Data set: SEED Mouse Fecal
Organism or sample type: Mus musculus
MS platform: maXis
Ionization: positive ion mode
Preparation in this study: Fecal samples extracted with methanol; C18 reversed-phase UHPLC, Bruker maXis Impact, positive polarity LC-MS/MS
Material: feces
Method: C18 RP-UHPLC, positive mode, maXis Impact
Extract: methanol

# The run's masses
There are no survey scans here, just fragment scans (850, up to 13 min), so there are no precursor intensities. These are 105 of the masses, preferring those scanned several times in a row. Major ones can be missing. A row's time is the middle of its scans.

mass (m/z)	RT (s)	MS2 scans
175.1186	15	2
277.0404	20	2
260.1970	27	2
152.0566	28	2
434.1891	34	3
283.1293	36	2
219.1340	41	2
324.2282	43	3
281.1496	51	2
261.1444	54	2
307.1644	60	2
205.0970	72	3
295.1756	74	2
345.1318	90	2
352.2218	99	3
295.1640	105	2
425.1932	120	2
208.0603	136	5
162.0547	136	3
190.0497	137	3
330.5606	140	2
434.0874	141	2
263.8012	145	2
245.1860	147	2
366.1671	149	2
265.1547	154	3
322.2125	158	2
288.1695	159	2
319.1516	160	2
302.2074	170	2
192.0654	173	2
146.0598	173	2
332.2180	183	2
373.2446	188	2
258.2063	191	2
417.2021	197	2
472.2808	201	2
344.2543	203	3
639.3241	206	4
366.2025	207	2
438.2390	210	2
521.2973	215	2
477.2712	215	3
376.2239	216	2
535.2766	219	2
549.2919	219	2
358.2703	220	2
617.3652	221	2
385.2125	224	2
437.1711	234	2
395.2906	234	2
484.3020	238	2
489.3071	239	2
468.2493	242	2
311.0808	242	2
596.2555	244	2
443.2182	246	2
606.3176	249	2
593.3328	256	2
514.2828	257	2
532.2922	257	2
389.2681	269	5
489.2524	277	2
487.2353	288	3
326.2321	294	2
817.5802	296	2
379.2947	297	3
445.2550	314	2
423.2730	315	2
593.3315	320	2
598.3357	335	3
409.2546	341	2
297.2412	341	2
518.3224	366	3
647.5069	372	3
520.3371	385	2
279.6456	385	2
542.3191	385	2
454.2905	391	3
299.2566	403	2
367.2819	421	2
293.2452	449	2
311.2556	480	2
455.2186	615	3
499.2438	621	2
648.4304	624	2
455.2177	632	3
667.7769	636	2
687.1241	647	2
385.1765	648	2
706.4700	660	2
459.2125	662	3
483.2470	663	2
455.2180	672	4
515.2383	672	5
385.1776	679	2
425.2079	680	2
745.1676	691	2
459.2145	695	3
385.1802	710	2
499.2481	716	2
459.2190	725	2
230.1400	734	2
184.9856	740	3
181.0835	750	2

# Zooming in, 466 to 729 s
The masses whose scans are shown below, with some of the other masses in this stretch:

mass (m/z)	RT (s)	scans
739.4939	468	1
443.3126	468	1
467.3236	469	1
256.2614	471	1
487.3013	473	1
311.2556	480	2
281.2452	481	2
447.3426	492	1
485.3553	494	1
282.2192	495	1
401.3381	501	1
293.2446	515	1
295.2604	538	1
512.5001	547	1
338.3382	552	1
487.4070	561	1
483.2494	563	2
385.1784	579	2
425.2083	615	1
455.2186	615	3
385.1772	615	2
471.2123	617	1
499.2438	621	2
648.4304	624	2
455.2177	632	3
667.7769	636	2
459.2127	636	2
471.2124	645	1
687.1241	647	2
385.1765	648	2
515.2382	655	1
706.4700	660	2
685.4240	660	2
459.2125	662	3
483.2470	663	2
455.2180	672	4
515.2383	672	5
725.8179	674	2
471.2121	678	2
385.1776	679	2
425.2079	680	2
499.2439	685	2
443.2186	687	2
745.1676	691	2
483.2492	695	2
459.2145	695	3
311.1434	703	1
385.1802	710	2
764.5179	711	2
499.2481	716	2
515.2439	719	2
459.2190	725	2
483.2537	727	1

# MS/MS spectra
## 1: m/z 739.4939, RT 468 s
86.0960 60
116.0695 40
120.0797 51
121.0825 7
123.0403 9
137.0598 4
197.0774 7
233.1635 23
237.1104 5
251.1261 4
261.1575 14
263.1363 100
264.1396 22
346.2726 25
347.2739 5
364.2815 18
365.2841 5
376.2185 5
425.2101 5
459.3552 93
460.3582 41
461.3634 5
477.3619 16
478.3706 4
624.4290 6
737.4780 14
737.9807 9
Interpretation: Assigned product ions: 477.3619 C23H49N4O6+, 346.2726 C22H36NO2+, 261.1575 C15H21N2O2+, 233.1635 C14H21N2O+, 116.0695 C5H10NO2+, 86.0960 C5H12N+. Ion C42H67N4O7+, likely [M+H]+ of C42H66N4O7; structure open. (p = 0.97)

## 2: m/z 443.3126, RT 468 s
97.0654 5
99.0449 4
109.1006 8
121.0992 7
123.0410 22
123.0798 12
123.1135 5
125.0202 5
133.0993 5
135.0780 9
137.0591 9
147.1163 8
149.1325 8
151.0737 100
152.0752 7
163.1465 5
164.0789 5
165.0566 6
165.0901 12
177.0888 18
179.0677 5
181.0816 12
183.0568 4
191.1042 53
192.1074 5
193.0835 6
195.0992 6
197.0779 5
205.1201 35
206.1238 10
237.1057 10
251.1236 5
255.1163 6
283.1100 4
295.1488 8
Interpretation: Assigned ions: 205.1201 C13H17O2+, 191.1042 C12H15O2+, 177.0888 C11H13O2+, 151.0737 C9H11O2+. Tentatively CC(=CCCC1(C)CCc2c(C)c(O)cc(C)c2O1)CCC=C(C)CCCC(C)C(=O)O or a related isomer (C28H42O4, [M+H]+). (p = 0.51).
Structure candidates for C28H42O4 [M+H]+, most likely first: CC(=CCCC1(C)CCc2c(C)c(O)cc(C)c2O1)CCC=C(C)CCCC(C)C(=O)O: 8%; COc1cc(C)c2c(c1)CCC(C)(CCC=C(C)CCC=C(C)CCCC(C)C(=O)O)O2: 8%; CC(=CCCC1(C)CCc2cc(O)c(C)c(C)c2O1)CCC=C(C)CCCC(C)C(=O)O (in silico): 7%; COC(=O)C(C)CCCC(C)=CCCC(C)=CCCC1(C)CCc2cc(O)cc(C)c2O1: 4%; none of these: 73%

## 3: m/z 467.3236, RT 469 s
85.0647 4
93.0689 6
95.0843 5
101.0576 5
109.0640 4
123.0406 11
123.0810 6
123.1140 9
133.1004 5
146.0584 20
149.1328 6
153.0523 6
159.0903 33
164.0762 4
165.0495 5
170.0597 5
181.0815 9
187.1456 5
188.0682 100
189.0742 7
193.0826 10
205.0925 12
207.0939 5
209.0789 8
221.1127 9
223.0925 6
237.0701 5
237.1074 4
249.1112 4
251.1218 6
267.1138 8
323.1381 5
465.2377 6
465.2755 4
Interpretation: Assigned product ions: 188.0682 C11H10NO2+, 159.0903 C10H11N2+, 146.0584 C9H8NO+. Probably FA 18:2 amide of tryptophan, C29H42N2O3, as [M+H]+. (p = 0.76)

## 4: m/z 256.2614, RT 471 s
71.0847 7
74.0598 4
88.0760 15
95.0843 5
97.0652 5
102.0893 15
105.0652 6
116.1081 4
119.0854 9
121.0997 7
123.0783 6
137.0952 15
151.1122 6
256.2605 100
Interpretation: Fragment formulas: 121.0997 C9H13+, 88.0760 C4H10NO+, 71.0847 C5H11+. Ion C16H34NO+, likely [M+H]+ of C16H33NO; structure open.

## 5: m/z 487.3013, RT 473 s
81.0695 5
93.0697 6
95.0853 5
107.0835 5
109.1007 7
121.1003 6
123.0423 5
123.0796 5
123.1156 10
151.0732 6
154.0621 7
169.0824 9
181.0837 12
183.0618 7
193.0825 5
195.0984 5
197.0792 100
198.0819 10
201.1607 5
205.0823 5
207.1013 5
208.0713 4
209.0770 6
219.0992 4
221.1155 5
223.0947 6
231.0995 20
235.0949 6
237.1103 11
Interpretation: Peaks explained: 237.1103 C13H17O4+, 231.0995 C14H15O3+, 197.0792 C10H13O4+, 181.0837 C10H13O3+, 123.1156 C9H15+, 109.1007 C8H13+. Ion formula probably C29H43O6+. (p = 0.75)

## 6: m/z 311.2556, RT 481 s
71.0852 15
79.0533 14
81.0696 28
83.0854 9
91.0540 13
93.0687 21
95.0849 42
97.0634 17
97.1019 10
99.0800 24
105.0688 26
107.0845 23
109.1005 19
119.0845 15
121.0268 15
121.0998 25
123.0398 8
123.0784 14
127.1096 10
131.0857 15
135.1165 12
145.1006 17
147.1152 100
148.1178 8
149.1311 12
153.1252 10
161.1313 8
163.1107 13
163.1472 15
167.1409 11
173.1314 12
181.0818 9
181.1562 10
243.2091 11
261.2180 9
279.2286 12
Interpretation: Fragment formulas: 147.1152 C11H15+, 121.0998 C9H13+, 105.0688 C8H9+, 99.0800 C6H11O+, 95.0849 C7H11+, 81.0696 C6H9+. A weak lead: FA 18:2;O methyl ester, C19H34O3, [M+H]+. (p = 0.51)

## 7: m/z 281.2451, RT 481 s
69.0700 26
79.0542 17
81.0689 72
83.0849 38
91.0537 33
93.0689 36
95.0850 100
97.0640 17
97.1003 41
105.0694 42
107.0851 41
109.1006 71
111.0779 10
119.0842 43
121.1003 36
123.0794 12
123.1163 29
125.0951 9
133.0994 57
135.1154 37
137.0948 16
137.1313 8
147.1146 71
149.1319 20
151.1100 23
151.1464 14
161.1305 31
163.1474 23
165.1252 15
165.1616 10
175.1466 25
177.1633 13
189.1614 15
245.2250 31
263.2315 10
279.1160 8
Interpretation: Ion formula probably C18H33O2+. A better scan would help confirm this. (p = 0.81)

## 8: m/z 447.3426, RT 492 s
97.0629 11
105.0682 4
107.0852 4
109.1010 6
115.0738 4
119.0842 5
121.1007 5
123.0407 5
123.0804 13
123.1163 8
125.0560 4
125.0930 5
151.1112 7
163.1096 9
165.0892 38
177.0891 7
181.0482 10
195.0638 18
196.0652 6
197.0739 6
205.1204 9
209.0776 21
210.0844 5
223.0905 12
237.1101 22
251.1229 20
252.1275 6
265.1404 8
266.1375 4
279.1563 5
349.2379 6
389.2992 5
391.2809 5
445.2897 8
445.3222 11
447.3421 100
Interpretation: Ion formula probably C26H48NaO4+. A better scan would help confirm this. (p = 0.82).
Structure candidates for C26H48O4 [M+Na]+, most likely first: DINCH, CC(C)CCCCCCOC(=O)C1CCCCC1C(=O)OCCCCCCC(C)C: 17%; none of these: 83%

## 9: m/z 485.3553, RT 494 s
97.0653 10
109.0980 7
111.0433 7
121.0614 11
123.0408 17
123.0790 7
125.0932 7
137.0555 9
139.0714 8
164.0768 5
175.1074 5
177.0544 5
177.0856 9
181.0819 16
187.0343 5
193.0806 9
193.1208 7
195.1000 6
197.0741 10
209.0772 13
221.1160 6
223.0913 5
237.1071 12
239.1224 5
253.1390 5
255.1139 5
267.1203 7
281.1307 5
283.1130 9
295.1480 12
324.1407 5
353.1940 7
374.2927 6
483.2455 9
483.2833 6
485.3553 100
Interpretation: Ion formula probably C29H50NaO4+. Another ion of the same compound would help confirm this. (p = 0.70)

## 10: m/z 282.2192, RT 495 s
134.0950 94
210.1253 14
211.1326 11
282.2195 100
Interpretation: Assigned ions: 210.1253 C15H16N+, 134.0950 C9H12N+. Tentatively N-phenyl-4-(2,4,4-trimethylpentan-2-yl)aniline, CC(C)(C)CC(C)(C)c1ccc(Nc2ccccc2)cc1 (C20H27N, [M+H]+). (p = 0.58). Likely class: Benzene and substituted derivatives.
Structure candidates for C20H27N [M+H]+, most likely first: N-phenyl-4-(2,4,4-trimethylpentan-2-yl)aniline, CC(C)(C)CC(C)(C)c1ccc(Nc2ccccc2)cc1: 58%; DBDPA, CC(C)(C)c1ccc(Nc2ccc(C(C)(C)C)cc2)cc1: 10%; 4-(2-methylheptan-2-yl)-N-phenylaniline, CCCCCC(C)(C)c1ccc(Nc2ccccc2)cc1: 6%; none of these: 26%

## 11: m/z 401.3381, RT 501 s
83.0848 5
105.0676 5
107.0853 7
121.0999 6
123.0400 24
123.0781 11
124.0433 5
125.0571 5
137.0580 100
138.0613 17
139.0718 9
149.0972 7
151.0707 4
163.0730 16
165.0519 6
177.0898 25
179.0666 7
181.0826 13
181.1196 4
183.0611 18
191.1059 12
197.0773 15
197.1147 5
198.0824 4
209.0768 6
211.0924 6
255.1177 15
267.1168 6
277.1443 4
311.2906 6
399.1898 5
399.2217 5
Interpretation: Composition C27H45O2+; not identified further. (p = 0.95) Likely class: Prenol lipids. A better scan would help confirm this.

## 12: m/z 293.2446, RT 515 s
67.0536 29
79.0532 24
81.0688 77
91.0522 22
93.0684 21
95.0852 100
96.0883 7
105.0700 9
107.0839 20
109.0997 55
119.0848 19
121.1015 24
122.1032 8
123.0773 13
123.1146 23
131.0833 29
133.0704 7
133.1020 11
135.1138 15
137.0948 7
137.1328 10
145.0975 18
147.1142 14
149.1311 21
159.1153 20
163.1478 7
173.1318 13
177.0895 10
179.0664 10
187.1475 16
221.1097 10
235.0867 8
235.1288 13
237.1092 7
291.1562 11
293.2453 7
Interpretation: Assigned product ions: 109.0997 C8H13+, 95.0852 C7H11+, 81.0688 C6H9+, 67.0536 C5H7+. Ion C19H33O2+, likely [M+H]+ of C19H32O2; structure open. (p = 0.90) Likely class: Fatty Acyls.

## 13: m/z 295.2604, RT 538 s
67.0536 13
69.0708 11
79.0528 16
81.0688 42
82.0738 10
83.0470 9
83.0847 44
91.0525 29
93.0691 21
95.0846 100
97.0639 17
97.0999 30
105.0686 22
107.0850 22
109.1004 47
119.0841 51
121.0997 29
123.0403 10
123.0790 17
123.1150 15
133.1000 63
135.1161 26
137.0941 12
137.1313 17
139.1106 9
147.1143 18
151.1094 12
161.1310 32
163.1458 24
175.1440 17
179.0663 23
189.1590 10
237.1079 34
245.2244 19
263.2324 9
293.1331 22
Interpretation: Assigned product ions: 133.1000 C10H13+, 119.0841 C9H11+, 95.0846 C7H11+. Composition C19H35O2+; not identified further. (p = 1.00)

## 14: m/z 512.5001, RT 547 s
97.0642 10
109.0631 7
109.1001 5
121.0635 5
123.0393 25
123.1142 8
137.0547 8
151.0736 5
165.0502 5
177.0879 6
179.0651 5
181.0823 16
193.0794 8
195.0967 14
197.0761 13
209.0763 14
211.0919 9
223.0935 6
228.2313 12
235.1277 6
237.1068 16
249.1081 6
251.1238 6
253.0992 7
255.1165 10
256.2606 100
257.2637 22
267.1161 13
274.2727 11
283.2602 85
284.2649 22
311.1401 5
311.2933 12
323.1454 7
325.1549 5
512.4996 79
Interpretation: Assigned ions: 283.2602 C18H35O2+, 256.2606 C16H34NO+, 228.2313 C14H30NO+. Ion formula probably C32H66NO3+. (p = 0.65)

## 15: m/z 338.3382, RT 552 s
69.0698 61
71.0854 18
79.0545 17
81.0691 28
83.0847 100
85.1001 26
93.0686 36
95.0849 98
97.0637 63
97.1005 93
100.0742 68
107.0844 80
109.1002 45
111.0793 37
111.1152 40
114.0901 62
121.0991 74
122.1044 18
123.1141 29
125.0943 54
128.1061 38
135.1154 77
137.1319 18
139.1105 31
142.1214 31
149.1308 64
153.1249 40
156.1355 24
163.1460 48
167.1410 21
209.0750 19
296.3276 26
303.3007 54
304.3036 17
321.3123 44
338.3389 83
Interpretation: A weak lead: FA 22:1 amide, C22H43NO, [M+H]+. (p = 0.51)

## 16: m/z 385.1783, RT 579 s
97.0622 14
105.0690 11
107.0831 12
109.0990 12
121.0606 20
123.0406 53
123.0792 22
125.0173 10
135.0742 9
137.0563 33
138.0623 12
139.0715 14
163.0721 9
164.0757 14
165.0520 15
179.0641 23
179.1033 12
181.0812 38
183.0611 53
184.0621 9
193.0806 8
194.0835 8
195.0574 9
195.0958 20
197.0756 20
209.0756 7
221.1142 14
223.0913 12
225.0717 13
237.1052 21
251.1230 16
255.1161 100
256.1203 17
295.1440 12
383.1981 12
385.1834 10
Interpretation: Fragments: 183.0611 C7H12NaO4+, 181.0812 C8H14NaO3+, 137.0563 C6H10NaO2+, 123.0792 C8H11O+, 123.0406 C5H8NaO2+, 121.0606 C6H10NaO+. Ion formula probably C17H30NaO8+. (p = 0.60)

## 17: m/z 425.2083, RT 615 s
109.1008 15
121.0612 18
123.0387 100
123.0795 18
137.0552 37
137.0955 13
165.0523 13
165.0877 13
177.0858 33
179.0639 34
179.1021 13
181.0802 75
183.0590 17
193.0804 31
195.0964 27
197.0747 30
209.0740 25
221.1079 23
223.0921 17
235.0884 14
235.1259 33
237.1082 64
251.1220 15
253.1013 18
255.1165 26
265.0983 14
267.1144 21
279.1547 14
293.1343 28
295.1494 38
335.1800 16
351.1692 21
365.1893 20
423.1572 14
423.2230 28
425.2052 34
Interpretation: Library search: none. Formula: undetermined. Losses from the precursor: C2H4O2 to 365.1893. Low-mass fragments fit 109.1008 C8H13+.

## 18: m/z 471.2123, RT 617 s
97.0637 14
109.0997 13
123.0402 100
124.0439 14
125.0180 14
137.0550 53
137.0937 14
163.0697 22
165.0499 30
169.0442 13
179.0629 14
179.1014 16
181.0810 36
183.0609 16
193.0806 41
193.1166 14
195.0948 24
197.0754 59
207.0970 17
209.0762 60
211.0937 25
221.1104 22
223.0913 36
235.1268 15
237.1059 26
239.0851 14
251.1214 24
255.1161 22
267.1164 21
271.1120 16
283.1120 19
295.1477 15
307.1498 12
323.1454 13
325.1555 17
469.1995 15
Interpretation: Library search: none. Ranked ion formulas (unconfirmed): C25H31N2O7+ 0.11. Losses from the precursor: C6H10O4 to 325.1555.

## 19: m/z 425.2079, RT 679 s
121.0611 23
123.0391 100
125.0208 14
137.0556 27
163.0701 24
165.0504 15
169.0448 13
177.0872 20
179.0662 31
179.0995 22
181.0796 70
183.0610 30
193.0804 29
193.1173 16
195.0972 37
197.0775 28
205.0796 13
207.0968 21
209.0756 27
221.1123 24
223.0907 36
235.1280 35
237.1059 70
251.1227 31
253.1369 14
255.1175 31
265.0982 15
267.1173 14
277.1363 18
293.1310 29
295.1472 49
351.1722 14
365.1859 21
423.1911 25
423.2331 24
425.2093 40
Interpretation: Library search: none. Formula: undetermined. Losses from the precursor: C2H4O2 to 365.1859.

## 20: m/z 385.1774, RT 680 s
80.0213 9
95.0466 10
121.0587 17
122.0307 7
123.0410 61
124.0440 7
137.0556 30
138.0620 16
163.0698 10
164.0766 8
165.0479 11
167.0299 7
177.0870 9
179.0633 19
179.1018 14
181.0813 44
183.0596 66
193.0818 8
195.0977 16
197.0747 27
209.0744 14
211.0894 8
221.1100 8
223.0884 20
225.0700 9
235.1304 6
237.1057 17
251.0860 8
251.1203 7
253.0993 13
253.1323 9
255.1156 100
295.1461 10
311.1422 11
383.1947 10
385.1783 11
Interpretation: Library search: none. Ranked ion formulas (unconfirmed): C18H29N2O5S+ 0.14.

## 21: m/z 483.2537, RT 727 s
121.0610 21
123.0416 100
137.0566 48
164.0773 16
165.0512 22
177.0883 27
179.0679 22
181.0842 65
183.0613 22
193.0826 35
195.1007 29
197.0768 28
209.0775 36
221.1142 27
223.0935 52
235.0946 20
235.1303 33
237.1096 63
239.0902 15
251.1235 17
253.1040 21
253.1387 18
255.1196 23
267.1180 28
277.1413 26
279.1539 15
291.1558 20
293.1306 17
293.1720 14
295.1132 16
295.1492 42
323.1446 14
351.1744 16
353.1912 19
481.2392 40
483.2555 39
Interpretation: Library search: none. Ranked ion formulas (unconfirmed): C23H40NaO9+ 0.11.

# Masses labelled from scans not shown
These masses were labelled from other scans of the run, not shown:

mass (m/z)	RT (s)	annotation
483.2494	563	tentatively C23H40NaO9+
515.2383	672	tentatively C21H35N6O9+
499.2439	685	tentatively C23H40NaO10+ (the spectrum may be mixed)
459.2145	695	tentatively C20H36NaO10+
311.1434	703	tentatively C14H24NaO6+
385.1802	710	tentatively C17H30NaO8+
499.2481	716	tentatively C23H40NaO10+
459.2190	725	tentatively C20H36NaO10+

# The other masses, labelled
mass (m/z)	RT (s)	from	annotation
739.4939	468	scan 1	probably C42H66N4O7 [M+H]+
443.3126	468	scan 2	tentatively CC(=CCCC1(C)CCc2c(C)c(O)cc(C)c2O1)CCC=C(C)CCCC(C)C(=O)O or an isomer, C28H42O4 [M+H]+
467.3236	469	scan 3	likely FA 18:2 amide of tryptophan, C29H42N2O3 [M+H]+
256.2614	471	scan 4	probably C16H33NO [M+H]+
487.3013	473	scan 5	tentatively C29H43O6+
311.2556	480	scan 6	tentatively FA 18:2;O methyl ester, C19H34O3 [M+H]+
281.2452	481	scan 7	tentatively C18H33O2+
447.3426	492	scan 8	tentatively C26H48NaO4+
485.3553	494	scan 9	tentatively C29H50NaO4+
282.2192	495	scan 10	tentatively N-phenyl-4-(2,4,4-trimethylpentan-2-yl)aniline, C20H27N [M+H]+, usually a lab contaminant
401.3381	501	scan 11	probably C27H45O2+
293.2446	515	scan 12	probably C19H32O2 [M+H]+
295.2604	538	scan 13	C19H35O2+
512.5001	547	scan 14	tentatively C32H66NO3+
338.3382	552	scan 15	tentatively FA 22:1 amide, C22H43NO [M+H]+, usually a lab contaminant
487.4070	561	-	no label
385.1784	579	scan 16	tentatively C17H30NaO8+
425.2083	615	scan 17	no label
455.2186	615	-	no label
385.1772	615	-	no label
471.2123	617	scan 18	no label
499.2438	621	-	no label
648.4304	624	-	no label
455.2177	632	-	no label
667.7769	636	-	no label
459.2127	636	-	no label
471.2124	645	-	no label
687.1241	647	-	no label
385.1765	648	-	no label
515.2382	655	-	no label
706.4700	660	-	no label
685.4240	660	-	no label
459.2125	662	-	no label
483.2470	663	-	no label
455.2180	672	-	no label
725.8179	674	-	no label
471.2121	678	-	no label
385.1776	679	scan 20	no label
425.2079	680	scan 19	no label
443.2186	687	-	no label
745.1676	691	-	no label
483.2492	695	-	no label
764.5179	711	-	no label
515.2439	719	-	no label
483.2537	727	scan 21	no label